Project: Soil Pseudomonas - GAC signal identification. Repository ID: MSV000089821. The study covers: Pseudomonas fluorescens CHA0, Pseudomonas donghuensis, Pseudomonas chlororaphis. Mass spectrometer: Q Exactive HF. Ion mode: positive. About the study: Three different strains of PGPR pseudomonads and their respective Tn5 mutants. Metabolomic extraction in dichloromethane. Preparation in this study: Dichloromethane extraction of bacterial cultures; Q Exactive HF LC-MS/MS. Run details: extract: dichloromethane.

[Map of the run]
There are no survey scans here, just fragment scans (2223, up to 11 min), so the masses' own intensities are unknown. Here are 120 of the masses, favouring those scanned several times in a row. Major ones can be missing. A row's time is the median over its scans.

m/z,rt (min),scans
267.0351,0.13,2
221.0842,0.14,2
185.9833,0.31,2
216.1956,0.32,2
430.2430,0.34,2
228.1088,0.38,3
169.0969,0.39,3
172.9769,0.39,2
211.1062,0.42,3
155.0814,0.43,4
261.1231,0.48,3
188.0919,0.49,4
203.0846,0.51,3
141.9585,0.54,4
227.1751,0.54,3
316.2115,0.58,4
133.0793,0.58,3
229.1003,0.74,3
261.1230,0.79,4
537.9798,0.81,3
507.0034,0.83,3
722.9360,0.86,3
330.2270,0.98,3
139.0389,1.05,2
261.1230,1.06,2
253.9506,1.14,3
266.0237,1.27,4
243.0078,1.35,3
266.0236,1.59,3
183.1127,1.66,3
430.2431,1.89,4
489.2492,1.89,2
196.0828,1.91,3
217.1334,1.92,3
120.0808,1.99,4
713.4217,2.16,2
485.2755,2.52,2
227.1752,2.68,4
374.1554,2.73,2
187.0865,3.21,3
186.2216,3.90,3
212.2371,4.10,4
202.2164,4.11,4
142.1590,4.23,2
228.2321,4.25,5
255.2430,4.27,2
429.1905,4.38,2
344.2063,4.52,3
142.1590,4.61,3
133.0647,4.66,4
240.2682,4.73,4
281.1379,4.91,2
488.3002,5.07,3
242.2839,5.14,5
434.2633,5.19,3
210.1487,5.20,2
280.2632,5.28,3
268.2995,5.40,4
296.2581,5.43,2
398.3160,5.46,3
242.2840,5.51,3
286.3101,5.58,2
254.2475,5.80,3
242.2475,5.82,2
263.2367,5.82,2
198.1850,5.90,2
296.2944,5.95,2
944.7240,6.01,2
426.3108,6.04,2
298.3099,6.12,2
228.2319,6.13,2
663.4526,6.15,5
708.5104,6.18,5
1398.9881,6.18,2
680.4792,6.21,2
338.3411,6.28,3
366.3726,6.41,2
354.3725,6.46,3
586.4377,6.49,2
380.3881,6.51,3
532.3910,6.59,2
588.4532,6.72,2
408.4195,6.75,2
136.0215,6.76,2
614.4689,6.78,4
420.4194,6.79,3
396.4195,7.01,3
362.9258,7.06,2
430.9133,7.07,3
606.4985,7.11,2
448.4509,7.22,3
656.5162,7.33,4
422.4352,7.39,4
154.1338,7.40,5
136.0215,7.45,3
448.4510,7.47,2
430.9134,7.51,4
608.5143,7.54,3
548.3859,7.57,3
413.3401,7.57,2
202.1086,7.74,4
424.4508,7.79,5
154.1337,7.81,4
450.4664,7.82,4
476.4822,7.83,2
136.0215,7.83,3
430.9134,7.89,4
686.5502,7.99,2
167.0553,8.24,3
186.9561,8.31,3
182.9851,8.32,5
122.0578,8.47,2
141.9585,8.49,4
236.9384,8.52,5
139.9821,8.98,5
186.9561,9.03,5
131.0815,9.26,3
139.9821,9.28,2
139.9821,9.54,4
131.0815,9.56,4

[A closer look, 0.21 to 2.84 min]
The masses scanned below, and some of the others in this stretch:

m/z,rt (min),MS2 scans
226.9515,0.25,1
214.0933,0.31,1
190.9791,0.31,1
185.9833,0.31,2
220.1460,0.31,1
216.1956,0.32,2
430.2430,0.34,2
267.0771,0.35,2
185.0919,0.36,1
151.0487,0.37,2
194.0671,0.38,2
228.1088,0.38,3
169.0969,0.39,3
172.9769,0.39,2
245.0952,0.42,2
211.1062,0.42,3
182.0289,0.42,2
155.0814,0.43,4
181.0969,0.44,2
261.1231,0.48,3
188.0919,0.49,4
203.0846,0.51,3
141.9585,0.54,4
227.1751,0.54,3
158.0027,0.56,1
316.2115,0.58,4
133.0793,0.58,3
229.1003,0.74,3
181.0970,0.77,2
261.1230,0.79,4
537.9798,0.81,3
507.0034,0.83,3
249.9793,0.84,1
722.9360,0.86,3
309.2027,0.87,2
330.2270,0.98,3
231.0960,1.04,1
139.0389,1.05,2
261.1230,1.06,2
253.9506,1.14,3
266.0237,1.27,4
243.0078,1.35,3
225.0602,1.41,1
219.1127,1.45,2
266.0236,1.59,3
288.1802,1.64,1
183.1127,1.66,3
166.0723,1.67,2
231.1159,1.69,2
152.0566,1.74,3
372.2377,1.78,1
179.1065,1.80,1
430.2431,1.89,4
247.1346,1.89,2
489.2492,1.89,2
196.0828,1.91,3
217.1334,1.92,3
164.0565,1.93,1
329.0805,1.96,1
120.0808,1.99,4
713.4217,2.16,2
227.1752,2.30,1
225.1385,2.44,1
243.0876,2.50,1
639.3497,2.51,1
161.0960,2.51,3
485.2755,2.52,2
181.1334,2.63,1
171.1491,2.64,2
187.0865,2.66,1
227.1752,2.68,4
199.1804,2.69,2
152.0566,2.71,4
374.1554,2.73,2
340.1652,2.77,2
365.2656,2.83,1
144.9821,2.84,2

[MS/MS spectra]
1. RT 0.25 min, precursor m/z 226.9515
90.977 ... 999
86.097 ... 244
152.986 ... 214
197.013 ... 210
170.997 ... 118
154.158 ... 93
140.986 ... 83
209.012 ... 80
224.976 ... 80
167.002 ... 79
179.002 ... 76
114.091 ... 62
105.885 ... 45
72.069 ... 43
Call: Not annotated.

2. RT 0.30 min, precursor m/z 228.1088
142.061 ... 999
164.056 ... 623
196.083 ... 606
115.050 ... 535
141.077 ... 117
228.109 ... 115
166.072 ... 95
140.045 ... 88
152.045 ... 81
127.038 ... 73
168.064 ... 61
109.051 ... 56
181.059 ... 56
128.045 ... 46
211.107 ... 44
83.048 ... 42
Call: C8H14N5O3+; most likely C8H13N5O3 as [M+H]+. No structure assigned. (p = 0.95).
Annotated peaks: m/z 228.109 precursor; m/z 196.083 C7H10N5O2+ loss of CH4O; m/z 166.072 C6H8N5O+ loss of C2H6O2; m/z 164.056 C6H6N5O+; m/z 152.045 C6H6N3O2+ loss of C2H8N2O; m/z 142.061 C5H8N3O2+ loss of C3H6N2O; m/z 141.077 C5H9N4O+ loss of C3H5NO2; m/z 140.045 C5H6N3O2+ loss of C3H8N2O; m/z 128.045 C4H6N3O2+; m/z 115.050 C4H7N2O2+; m/z 109.051 C4H5N4+

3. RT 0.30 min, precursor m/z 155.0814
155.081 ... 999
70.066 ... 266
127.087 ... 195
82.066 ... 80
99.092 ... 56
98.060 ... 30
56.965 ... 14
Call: Composition C7H11N2O2+; not identified further. (p = 1.00). Likely class: Carboxylic acids and derivatives.
Annotated peaks: m/z 155.081 precursor; m/z 127.087 C6H11N2O+ loss of CO; m/z 99.092 C5H11N2+ loss of C2O2; m/z 98.060 C5H8NO+ loss of C2H3NO; m/z 82.066 C5H8N+ loss of C2H3NO2; m/z 70.066 C4H8N+ loss of C3H3NO2

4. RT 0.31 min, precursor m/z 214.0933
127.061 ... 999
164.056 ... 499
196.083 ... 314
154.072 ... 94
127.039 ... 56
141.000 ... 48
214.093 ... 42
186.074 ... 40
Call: C7H12N5O3+; most likely C7H11N5O3 as [M+H]+. No structure assigned. (p = 0.94).
Annotated peaks: m/z 214.093 precursor; m/z 196.083 C7H10N5O2+ loss of H2O; m/z 164.056 C6H6N5O+; m/z 154.072 C5H8N5O+ loss of C2H4O2; m/z 127.061 C4H7N4O+ loss of C3H5NO2

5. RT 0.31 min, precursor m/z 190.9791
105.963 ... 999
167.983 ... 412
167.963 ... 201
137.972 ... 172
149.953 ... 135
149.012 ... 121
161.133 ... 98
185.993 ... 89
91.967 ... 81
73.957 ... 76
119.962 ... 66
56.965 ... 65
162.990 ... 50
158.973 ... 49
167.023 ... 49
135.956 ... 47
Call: Likely inorganic or metal-containing ion. (p = 0.80)

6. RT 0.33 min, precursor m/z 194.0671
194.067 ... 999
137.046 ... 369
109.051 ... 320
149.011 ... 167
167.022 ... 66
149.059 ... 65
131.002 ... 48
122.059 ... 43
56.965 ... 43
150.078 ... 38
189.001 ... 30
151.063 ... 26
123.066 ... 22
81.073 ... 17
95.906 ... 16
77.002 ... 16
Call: C7H8N5O2+; most likely C7H7N5O2 as [M+H]+. No structure assigned. (p = 0.92). Likely class: Diazines.
Possible structures for C7H7N5O2 [M+H]+ (probability): Toxoflavin, Cn1ncnc2c(=O)n(C)c(=O)nc1-2, p=44%; Fervenulin, Cn1c(=O)c2ncnnc2n(C)c1=O, p=11%; none of these, p=45%
Annotated peaks: m/z 194.067 precursor; m/z 150.078 C6H8N5+ loss of CO2; m/z 137.046 C5H5N4O+ loss of C2H3NO; m/z 123.066 C5H7N4+ loss of C2HNO2; m/z 122.059 C5H6N4+•; m/z 109.051 C4H5N4+ loss of C3H3NO2

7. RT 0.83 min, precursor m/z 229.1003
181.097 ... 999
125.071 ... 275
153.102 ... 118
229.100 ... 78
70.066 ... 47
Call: Composition C10H17N2O2S+; not identified further. (p = 1.00).
Annotated peaks: m/z 229.100 precursor; m/z 181.097 C9H13N2O2+ loss of CH4S; m/z 153.102 C8H13N2O+ loss of C2H4OS; m/z 125.071 C6H9N2O+; m/z 70.066 C4H8N+

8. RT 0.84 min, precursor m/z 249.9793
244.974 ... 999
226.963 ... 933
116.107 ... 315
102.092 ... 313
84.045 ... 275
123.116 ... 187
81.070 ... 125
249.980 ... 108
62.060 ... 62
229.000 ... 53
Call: No annotation.

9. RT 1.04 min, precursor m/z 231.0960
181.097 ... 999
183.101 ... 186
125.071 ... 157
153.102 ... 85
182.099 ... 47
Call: By mass alone: 153.102 C8H13N2O+, 125.071 C6H9N2O+.

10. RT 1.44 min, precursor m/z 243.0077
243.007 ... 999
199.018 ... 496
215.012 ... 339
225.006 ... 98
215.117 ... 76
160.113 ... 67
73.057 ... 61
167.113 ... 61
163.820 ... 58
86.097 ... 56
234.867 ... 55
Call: Losses from the precursor: CO to 215.012, CO2 to 199.018.

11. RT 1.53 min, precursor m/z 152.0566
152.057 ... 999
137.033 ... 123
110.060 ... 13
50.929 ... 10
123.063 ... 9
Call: Composition C5H6N5O+; not identified further. (p = 0.97)

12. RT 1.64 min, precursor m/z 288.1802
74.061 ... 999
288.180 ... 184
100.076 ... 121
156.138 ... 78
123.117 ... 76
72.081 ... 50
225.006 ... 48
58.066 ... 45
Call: C14H26NO5+; most likely C14H25NO5 as [M+H]+. No structure assigned. (p = 0.99).
Possible structures for C14H25NO5 [M+H]+ (probability): COC(=O)CCC(=O)OC1CC(C)(C)N(O)C(C)(C)C1, p=16%; CC1(C)CC(OC(=O)CCCC(=O)O)CC(C)(C)N1O (in silico), p=11%; CC(CC(=O)O)C(=O)OC1CC(C)(C)N(O)C(C)(C)C1, p=4%; none of these, p=69%
Annotated peaks: m/z 288.180 precursor; m/z 156.138 C9H18NO+; m/z 123.117 C9H15+; m/z 100.076 C5H10NO+; m/z 74.061 C3H8NO+; m/z 72.081 C4H10N+; m/z 58.066 C3H8N+

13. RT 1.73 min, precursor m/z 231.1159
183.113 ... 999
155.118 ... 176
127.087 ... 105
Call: Composition C10H19N2O2S+; not identified further. (p = 1.00). Likely class: Carboximidic acids and derivatives.
Annotated peaks: m/z 183.113 C9H15N2O2+ loss of CH4S; m/z 155.118 C8H15N2O+ loss of C2H4OS; m/z 127.087 C6H11N2O+

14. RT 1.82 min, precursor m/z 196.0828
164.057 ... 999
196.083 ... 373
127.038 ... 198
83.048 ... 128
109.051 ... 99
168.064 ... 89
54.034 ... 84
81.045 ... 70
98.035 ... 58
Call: Composition C7H10N5O2+; not identified further. (p = 0.99).
Annotated peaks: m/z 196.083 precursor; m/z 164.057 C6H6N5O+ loss of CH4O; m/z 127.038 C4H5N3O2+•; m/z 109.051 C4H5N4+ loss of C3H5NO2; m/z 98.035 C3H4N3O+ loss of C4H6N2O; m/z 81.045 C4H5N2+; m/z 54.034 C3H4N+

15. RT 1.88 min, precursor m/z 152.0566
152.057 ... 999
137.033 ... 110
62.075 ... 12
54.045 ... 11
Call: Composition C5H6N5O+; not identified further. (p = 0.96)

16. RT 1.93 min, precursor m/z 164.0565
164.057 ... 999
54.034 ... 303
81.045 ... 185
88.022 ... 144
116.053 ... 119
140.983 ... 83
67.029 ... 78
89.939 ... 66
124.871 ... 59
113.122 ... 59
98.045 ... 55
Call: Composition C6H6N5O+; not identified further. May be an in-source fragment.

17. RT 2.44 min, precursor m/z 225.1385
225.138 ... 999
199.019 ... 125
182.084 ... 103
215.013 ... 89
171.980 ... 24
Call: Composition C15H17N2+; not identified further. This scan alone may not settle the call.

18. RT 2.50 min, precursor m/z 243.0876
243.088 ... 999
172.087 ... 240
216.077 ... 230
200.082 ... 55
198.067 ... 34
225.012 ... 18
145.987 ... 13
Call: [M+H]+ of C12H10N4O2: lumichrome, Cc1cc2nc3[nH]c(=O)[nH]c(=O)c3nc2cc1C. (p = 0.95). Likely class: Pteridines and derivatives.
Possible structures for C12H10N4O2 [M+H]+ (probability): lumichrome, Cc1cc2nc3[nH]c(=O)[nH]c(=O)c3nc2cc1C, p=95%; none of these, p=5%
Annotated peaks: m/z 243.088 precursor; m/z 216.077 C11H10N3O2+ loss of HCN; m/z 200.082 C11H10N3O+ loss of HNCO; m/z 198.067 C11H8N3O+ loss of CH3NO; m/z 172.087 C10H10N3+ loss of C2HNO2

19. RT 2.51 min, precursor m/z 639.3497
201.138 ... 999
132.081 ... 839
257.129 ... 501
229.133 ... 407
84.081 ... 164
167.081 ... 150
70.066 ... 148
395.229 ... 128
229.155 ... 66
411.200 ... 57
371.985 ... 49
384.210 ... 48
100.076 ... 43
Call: C33H47N6O7+; most likely C33H46N6O7 as [M+H]+. No structure assigned. (p = 0.96).
Annotated peaks: m/z 395.229 C19H31N4O5+; m/z 257.129 C15H17N2O2+; m/z 229.155 C11H21N2O3+; m/z 229.133 C14H17N2O+; m/z 201.138 C13H17N2+; m/z 167.081 C8H11N2O2+; m/z 132.081 C9H10N+; m/z 100.076 C5H10NO+; m/z 84.081 C5H10N+; m/z 70.066 C4H8N+

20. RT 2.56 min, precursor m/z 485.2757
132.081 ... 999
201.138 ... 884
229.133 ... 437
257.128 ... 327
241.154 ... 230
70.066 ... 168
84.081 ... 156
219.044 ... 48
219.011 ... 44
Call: C26H37N4O5+; most likely C26H36N4O5 as [M+H]+. No structure assigned. (p = 0.91). Likely class: Carboxylic acids and derivatives.
Annotated peaks: m/z 257.128 C15H17N2O2+; m/z 241.154 C12H21N2O3+; m/z 229.133 C14H17N2O+; m/z 201.138 C13H17N2+; m/z 132.081 C9H10N+; m/z 84.081 C5H10N+; m/z 70.066 C4H8N+

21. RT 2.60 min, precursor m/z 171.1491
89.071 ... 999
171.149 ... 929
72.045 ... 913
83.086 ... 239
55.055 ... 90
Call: C9H19N2O+; most likely C9H18N2O as [M+H]+. No structure assigned. (p = 0.90).
Possible structures for C9H18N2O [M+H]+ (probability): 3-Cyclohexyl-1,1-dimethylurea, CN(C)C(=O)NC1CCCCC1, p=28%; none of these, p=72%
Annotated peaks: m/z 171.149 precursor; m/z 89.071 C3H9N2O+ loss of C6H10; m/z 83.086 C6H11+ loss of C3H8N2O; m/z 72.045 C3H6NO+ loss of C6H13N; m/z 55.055 C4H7+

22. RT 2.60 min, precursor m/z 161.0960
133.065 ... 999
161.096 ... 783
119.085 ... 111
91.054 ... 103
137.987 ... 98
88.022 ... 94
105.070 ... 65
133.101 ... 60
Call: Composition C11H13O+; not identified further. (p = 1.00).
Annotated peaks: m/z 161.096 precursor; m/z 133.101 C10H13+ loss of CO; m/z 133.065 C9H9O+ loss of C2H4; m/z 119.085 C9H11+ loss of C2H2O; m/z 105.070 C8H9+ loss of C3H4O; m/z 91.054 C7H7+ loss of C4H6O

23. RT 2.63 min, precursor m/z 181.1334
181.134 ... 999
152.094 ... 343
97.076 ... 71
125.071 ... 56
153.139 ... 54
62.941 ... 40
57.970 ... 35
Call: C10H17N2O+; most likely C10H16N2O as [M+H]+. No structure assigned. (p = 0.71).
Annotated peaks: m/z 181.134 precursor; m/z 153.139 C9H17N2+ loss of CO; m/z 152.094 C8H12N2O+•; m/z 125.071 C6H9N2O+ loss of C4H8; m/z 97.076 C5H9N2+ loss of C5H8O

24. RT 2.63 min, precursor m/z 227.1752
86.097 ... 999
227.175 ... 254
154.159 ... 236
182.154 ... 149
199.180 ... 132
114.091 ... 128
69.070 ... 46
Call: Composition C12H23N2O2+; not identified further. (p = 1.00). Likely class: Carboxylic acids and derivatives.
Annotated peaks: m/z 227.175 precursor; m/z 199.180 C11H23N2O+ loss of CO; m/z 182.154 C11H20NO+ loss of CH3NO; m/z 154.159 C10H20N+ loss of C2H3NO2; m/z 114.091 C6H12NO+; m/z 86.097 C5H12N+; m/z 69.070 C5H9+

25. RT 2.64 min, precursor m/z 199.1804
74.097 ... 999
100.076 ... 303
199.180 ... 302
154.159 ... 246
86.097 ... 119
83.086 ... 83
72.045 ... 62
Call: Composition C11H23N2O+; not identified further. May be an in-source fragment. (p = 0.98).
Annotated peaks: m/z 199.180 precursor; m/z 154.159 C10H20N+ loss of CH3NO; m/z 100.076 C5H10NO+ loss of C6H13N; m/z 86.097 C5H12N+; m/z 83.086 C6H11+; m/z 74.097 C4H12N+; m/z 72.045 C3H6NO+

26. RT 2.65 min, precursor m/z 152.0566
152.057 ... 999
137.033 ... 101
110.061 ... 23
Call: Composition C5H6N5O+; not identified further. (p = 0.97)

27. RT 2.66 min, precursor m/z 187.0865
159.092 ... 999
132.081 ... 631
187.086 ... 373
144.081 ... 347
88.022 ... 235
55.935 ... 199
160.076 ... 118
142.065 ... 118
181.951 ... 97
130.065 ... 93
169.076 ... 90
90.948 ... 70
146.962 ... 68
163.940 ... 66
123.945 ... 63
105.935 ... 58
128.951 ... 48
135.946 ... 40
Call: C11H11N2O+; most likely C11H10N2O as [M+H]+. No structure assigned. (p = 0.91). Likely class: Indoles and derivatives.
Annotated peaks: m/z 187.086 precursor; m/z 169.076 C11H9N2+ loss of H2O; m/z 160.076 C10H10NO+ loss of HCN; m/z 159.092 C10H11N2+ loss of CO; m/z 144.081 C10H10N+ loss of HNCO; m/z 142.065 C10H8N+ loss of CH3NO; m/z 132.081 C9H10N+ loss of C2HNO; m/z 130.065 C9H8N+ loss of C2H3NO

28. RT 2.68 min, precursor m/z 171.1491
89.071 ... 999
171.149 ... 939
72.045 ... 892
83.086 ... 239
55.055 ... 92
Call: C9H19N2O+; most likely C9H18N2O as [M+H]+. No structure assigned. (p = 0.91).
Possible structures for C9H18N2O [M+H]+ (probability): 3-Cyclohexyl-1,1-dimethylurea, CN(C)C(=O)NC1CCCCC1, p=28%; none of these, p=72%
Annotated peaks: m/z 171.149 precursor; m/z 89.071 C3H9N2O+ loss of C6H10; m/z 83.086 C6H11+ loss of C3H8N2O; m/z 72.045 C3H6NO+ loss of C6H13N; m/z 55.055 C4H7+

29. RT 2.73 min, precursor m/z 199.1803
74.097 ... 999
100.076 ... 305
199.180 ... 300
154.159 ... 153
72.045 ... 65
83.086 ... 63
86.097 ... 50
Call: Composition C11H23N2O+; not identified further. (p = 1.00). Likely class: Organic carbonic acids and derivatives. May be an in-source fragment.
Annotated peaks: m/z 199.180 precursor; m/z 154.159 C10H20N+ loss of CH3NO; m/z 100.076 C5H10NO+ loss of C6H13N; m/z 86.097 C5H12N+; m/z 83.086 C6H11+; m/z 74.097 C4H12N+; m/z 72.045 C3H6NO+

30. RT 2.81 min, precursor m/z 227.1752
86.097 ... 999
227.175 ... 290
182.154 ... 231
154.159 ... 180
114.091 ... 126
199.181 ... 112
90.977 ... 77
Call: Composition C12H23N2O2+; not identified further. (p = 1.00). Likely class: Carboxylic acids and derivatives.
Annotated peaks: m/z 227.175 precursor; m/z 199.181 C11H23N2O+ loss of CO; m/z 182.154 C11H20NO+ loss of CH3NO; m/z 154.159 C10H20N+ loss of C2H3NO2; m/z 114.091 C6H12NO+; m/z 86.097 C5H12N+

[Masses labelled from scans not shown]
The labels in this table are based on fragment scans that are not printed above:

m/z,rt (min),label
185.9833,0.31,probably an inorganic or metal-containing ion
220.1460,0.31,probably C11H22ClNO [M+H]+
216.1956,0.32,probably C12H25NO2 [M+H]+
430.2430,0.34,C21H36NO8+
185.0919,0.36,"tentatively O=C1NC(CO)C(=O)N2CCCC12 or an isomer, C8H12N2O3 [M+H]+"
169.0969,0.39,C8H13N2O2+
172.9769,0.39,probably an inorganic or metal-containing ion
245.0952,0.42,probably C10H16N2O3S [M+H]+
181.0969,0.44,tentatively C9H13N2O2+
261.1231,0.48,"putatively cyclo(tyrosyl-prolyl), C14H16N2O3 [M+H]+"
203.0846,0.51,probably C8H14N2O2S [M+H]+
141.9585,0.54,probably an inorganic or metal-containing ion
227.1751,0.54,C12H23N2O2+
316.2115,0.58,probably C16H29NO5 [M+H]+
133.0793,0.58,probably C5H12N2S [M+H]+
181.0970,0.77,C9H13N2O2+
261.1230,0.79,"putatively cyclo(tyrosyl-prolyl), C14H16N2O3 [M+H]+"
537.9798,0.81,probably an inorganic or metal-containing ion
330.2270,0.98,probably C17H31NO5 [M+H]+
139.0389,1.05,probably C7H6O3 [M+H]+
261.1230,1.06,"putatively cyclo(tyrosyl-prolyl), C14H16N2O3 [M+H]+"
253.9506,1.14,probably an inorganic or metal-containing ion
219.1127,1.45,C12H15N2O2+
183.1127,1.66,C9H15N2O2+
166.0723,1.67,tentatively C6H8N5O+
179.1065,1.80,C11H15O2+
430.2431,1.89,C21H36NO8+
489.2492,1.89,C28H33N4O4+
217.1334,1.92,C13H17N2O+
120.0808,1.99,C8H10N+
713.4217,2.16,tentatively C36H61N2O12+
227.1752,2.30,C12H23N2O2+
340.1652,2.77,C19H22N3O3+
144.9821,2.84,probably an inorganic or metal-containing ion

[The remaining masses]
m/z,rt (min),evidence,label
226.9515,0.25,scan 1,not assigned
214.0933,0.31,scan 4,probably C7H11N5O3 [M+H]+
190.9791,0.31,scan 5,probably an inorganic or metal-containing ion
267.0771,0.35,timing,probably [M+Na]+ of the molecule that gives 245.0952 (C10H16N2O3S)
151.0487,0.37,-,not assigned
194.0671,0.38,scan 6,probably C7H7N5O2 [M+H]+
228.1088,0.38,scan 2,probably C8H13N5O3 [M+H]+
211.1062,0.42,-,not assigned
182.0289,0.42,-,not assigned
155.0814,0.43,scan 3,C7H11N2O2+
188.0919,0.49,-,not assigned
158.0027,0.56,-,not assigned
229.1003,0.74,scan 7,C10H17N2O2S+
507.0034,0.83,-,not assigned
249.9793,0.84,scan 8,not assigned
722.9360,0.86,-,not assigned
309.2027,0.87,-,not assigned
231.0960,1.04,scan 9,not assigned
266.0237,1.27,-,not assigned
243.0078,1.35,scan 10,not assigned
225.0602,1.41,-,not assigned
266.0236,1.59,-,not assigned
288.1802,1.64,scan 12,probably C14H25NO5 [M+H]+
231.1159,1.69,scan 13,C10H19N2O2S+
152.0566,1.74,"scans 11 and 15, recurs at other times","C5H6N5O+ (perhaps background, or a peak's tail)"
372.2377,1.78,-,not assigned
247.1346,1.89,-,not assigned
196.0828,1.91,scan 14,C7H10N5O2+
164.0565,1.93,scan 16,probably C6H6N5O+
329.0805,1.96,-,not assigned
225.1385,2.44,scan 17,probably C15H17N2+
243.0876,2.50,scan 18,"lumichrome, C12H10N4O2 [M+H]+"
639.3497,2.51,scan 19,probably C33H46N6O7 [M+H]+
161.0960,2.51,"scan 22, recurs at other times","C11H13O+ (perhaps background, or a peak's tail)"
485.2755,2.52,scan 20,probably C26H36N4O5 [M+H]+
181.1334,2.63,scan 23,probably C10H16N2O [M+H]+
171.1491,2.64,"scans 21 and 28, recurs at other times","probably C9H18N2O [M+H]+ (perhaps background, or a peak's tail)"
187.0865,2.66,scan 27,probably C11H10N2O [M+H]+
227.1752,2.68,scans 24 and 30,C12H23N2O2+
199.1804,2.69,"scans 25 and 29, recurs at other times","C11H23N2O+ (perhaps background, or a peak's tail)"
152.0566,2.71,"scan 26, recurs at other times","C5H6N5O+ (perhaps background, or a peak's tail)"
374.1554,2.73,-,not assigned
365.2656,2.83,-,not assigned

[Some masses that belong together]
- At 0.42 min, 2 masses probably come from one molecule, C10H16N2O3S: 245.0952 [M+H]+ and 267.0771 [M+Na]+.